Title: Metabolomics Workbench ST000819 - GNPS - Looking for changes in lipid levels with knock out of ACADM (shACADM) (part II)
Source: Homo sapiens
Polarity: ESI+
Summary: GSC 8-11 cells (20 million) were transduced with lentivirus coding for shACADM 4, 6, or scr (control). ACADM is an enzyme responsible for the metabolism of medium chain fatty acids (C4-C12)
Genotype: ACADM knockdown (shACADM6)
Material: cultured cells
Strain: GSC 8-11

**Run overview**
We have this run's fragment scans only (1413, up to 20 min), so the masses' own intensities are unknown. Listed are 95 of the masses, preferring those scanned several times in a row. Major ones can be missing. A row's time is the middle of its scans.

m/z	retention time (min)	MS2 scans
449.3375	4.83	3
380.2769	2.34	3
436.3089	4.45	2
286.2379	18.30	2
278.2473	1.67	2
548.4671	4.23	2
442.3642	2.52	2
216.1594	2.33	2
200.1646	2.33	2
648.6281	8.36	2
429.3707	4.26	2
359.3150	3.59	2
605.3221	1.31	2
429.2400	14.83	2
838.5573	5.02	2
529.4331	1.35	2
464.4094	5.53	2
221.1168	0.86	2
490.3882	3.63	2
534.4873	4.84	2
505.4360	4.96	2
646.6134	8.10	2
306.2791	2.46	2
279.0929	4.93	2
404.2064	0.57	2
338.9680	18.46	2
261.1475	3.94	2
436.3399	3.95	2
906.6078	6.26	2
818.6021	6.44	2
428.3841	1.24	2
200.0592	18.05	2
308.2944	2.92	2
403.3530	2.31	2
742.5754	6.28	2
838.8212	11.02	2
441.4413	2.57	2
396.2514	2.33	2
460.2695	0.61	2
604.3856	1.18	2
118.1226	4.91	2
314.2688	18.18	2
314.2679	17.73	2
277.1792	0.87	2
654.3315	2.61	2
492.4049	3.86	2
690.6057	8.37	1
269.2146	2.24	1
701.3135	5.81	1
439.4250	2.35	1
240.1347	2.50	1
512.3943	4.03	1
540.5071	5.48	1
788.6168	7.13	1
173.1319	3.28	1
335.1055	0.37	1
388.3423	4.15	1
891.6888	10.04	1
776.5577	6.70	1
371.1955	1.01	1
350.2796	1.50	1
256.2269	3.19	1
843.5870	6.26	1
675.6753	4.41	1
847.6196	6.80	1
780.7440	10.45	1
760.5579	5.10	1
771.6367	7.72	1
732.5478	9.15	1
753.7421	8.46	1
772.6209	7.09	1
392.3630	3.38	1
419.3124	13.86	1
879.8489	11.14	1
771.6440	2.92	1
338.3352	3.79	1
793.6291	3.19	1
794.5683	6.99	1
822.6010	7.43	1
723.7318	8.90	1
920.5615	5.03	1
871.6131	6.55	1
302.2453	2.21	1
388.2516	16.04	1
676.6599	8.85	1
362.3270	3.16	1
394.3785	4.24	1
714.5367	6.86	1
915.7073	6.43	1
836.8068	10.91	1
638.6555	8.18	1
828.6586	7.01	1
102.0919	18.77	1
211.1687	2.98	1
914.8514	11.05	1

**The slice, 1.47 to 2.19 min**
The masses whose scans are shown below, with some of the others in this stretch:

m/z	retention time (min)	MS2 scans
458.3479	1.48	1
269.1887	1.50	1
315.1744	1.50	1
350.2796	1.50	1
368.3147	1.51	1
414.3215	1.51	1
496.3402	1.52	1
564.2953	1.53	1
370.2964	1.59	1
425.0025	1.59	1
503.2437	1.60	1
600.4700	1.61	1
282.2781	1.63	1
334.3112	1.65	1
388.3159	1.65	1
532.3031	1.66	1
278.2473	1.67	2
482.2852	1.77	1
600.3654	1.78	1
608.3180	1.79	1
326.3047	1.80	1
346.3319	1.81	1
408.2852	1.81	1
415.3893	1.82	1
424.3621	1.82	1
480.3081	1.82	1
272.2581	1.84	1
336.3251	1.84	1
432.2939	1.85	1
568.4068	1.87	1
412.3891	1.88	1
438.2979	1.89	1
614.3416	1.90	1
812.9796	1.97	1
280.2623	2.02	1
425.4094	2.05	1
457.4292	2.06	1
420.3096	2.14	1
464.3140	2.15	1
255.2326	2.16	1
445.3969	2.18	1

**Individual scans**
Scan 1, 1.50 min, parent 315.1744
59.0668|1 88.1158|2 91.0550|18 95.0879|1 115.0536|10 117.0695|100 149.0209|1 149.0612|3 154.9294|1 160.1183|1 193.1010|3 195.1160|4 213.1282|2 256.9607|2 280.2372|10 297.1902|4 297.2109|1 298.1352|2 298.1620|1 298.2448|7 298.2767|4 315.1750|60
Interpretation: Ion formula probably C23H23O+. Estimated probability 0.78.
Peak assignments: 91.0550: C7H7+; 115.0536: C9H7+; 117.0695: C9H9+; 315.1750: precursor

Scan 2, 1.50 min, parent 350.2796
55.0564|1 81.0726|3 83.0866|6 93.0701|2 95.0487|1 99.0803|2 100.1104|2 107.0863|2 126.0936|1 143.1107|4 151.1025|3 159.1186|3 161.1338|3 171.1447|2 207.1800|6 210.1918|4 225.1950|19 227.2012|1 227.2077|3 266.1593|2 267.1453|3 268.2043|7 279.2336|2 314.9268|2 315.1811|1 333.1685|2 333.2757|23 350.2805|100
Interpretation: Formula candidates: C20H36N3O2+ 0.09. Fragments with one fitting formula: 107.0863 C8H11+, 93.0701 C7H9+.

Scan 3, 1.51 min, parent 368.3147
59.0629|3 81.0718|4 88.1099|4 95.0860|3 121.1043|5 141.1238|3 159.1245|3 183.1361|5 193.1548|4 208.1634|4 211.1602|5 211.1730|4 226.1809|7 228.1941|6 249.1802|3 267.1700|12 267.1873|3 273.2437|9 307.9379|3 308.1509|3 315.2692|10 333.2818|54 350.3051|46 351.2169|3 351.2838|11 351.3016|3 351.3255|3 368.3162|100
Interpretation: Composition C22H42NO3+; not identified further. This scan alone may not settle the call.

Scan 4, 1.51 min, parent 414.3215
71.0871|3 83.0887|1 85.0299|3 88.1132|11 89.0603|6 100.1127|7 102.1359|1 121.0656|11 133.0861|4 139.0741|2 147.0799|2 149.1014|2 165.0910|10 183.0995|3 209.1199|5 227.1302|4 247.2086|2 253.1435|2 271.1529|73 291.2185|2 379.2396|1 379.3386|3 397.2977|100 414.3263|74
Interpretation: Fragments with one fitting formula: 121.0656 C8H9O+, 100.1127 C6H14N+, 89.0603 C4H9O2+.

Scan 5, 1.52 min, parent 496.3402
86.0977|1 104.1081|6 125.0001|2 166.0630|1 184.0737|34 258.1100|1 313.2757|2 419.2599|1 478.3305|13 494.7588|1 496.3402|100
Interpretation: Fragments are those of a lysophosphatidylcholine. Mass fits LPC 16:0, C24H50NO7P, as [M+H]+. The spectrum gives chain length, not branching or attachment site.
Peak assignments: 125.0001: C2H6O4P+; 184.0737: C5H15NO4P+; 478.3305: C24H49NO6P+; 496.3402: precursor

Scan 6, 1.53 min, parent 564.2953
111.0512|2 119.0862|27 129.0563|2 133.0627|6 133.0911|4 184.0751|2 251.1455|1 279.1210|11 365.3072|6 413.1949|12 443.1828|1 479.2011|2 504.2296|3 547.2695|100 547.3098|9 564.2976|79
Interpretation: Ion formula probably C33H42NO7+. Estimated probability 0.57.
Peak assignments: 119.0862: C9H11+; 413.1949: C24H29O6+; 547.2695: C33H39O7+; 564.2976: precursor

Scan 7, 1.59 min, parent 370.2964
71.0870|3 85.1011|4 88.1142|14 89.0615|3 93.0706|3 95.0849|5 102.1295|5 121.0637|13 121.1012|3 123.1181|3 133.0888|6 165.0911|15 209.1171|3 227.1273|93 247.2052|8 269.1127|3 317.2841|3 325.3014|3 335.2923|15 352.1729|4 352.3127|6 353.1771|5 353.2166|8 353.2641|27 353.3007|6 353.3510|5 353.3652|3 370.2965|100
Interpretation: Formula candidates: C21H40NO4+ 0.17. Fragments with one fitting formula: 95.0849 C7H11+.

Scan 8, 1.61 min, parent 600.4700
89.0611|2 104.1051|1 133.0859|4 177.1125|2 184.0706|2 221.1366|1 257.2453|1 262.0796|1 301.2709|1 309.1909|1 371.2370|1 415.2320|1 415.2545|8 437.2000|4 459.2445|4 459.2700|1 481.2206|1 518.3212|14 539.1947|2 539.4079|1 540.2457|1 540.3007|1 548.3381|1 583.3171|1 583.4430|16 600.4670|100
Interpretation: Tentatively Polidocanol, CCCCCCCCCCCCOCCOCCOCCOCCOCCOCCOCCOCCOCCO or a related isomer (C30H62O10, [M+NH4]+). This scan alone may not settle the call. Estimated probability 0.57.
Peak assignments: 133.0859: C6H13O3+; 177.1125: C8H17O4+; 309.1909: C14H29O7+; 415.2545: C18H39O10+; 583.4430: C30H63O10+; 600.4670: precursor

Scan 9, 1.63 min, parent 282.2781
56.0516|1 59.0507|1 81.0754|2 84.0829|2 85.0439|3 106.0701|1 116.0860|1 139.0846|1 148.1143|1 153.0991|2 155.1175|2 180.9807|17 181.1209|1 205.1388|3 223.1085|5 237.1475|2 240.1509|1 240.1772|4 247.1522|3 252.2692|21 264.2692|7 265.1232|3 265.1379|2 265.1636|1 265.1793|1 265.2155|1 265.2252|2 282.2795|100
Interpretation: Ion formula probably C18H36NO+.

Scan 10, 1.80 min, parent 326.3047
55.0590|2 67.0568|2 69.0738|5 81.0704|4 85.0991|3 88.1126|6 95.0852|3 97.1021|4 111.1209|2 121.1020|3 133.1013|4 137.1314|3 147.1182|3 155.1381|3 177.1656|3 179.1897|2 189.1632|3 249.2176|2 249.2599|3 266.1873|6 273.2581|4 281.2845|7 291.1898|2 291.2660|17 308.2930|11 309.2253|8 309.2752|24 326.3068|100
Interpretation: Ion formula probably C20H40NO2+. This scan alone may not settle the call.

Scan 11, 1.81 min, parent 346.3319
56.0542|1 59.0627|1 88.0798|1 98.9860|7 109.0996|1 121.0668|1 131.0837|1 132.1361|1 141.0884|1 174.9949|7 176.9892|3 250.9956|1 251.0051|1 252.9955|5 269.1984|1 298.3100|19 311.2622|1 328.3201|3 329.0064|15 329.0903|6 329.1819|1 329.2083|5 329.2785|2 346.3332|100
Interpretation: Ion formula probably C20H44NO3+.

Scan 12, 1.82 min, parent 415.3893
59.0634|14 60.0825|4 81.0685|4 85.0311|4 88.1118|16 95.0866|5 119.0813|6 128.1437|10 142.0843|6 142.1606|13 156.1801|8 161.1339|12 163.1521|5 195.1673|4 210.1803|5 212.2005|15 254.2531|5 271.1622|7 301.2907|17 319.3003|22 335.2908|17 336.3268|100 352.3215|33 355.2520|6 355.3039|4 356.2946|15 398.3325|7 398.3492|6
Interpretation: Ion formula probably C24H51N2O3+. Estimated probability 0.52.
Peak assignments: 88.1118: C5H14N+; 119.0813: C4H11N2O2+; 128.1437: C8H18N+; 212.2005: C13H26NO+; 301.2907: C22H37+; 319.3003: C22H39O+; 336.3268: C22H42NO+; 352.3215: C22H42NO2+

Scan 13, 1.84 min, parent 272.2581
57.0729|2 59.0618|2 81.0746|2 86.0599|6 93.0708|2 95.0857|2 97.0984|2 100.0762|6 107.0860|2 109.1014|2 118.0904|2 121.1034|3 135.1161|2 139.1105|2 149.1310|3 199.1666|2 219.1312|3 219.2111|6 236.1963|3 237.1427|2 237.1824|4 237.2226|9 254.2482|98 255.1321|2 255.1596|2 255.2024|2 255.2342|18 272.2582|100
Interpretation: Ion formula probably C16H34NO2+. Estimated probability 0.80.
Peak assignments: 86.0599: C4H8NO+; 100.0762: C5H10NO+; 219.2111: C16H27+; 237.2226: C16H29O+; 254.2482: C16H32NO+; 272.2582: precursor

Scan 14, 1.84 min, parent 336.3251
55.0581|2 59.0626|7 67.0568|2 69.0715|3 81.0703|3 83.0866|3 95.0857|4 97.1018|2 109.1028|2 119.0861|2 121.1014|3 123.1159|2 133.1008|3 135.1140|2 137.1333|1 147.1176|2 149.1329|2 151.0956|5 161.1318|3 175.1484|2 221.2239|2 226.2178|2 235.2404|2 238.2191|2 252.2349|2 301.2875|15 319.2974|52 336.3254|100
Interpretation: Composition C22H42NO+; not identified further. This scan alone may not settle the call.

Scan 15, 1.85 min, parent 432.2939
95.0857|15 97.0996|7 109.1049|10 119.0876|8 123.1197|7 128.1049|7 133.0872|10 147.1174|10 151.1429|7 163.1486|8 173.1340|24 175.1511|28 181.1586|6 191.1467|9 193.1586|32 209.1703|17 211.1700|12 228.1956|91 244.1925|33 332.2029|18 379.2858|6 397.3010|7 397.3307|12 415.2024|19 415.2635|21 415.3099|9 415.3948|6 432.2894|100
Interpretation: Fragments with one fitting formula: 163.1486 C12H19+, 147.1174 C11H15+, 95.0857 C7H11+.

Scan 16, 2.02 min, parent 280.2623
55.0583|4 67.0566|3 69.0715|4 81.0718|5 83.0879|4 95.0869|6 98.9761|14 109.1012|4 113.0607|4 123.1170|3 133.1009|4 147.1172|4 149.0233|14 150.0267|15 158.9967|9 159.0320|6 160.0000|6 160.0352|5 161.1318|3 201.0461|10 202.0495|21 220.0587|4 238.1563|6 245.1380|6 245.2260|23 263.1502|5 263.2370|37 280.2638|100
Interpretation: Ion formula probably C18H34NO+.

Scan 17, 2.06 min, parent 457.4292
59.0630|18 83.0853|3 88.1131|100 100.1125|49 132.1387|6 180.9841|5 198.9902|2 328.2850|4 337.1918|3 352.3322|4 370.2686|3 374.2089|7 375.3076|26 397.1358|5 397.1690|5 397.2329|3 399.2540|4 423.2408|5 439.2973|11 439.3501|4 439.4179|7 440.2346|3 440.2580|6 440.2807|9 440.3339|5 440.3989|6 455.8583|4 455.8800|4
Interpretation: Fragments with one fitting formula: 132.1387 C7H18NO+, 100.1125 C6H14N+.

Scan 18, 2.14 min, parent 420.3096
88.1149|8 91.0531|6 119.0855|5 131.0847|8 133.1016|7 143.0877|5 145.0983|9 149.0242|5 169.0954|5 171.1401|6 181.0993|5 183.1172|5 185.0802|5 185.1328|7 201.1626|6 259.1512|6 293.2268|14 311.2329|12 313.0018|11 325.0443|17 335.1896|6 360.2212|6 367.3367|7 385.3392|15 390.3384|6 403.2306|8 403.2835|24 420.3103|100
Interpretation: Ion formula probably C25H42NO4+.

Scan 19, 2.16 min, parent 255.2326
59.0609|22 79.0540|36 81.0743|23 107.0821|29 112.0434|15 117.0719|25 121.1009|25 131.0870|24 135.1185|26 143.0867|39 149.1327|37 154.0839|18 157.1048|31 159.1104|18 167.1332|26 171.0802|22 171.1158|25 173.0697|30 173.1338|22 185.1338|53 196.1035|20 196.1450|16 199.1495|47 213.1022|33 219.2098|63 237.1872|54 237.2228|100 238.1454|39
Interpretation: Ion formula probably C16H31O2+.

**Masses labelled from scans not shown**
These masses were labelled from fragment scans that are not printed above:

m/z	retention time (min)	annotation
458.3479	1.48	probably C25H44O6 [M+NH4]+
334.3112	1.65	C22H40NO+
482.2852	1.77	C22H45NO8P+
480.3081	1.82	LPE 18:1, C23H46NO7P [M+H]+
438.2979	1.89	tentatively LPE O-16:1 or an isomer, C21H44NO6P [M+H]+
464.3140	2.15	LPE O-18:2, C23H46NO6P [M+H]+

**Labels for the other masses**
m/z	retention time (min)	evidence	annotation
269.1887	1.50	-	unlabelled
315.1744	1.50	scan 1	tentatively C23H23O+
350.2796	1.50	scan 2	unlabelled
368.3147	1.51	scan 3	probably C22H42NO3+
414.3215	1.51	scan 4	unlabelled
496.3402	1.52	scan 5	LPC 16:0, C24H50NO7P [M+H]+
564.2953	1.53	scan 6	tentatively C33H42NO7+
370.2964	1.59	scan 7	unlabelled
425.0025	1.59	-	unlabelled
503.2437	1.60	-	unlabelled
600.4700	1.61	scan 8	tentatively Polidocanol or an isomer, C30H62O10 [M+NH4]+, usually a lab contaminant
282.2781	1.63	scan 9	tentatively C18H36NO+
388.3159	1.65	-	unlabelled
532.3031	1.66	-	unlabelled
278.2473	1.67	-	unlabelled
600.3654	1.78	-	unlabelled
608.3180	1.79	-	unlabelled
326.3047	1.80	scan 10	tentatively C20H40NO2+
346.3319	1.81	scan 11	tentatively C20H44NO3+
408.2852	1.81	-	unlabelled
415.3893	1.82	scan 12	tentatively C24H51N2O3+
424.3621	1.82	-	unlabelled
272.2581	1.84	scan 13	tentatively C16H34NO2+
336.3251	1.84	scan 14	probably C22H42NO+
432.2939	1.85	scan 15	unlabelled
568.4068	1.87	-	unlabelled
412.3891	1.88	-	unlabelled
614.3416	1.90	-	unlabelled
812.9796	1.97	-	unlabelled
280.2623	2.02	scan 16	tentatively C18H34NO+
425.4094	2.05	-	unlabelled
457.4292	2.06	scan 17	unlabelled
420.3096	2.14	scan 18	tentatively C25H42NO4+
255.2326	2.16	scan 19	tentatively C16H31O2+
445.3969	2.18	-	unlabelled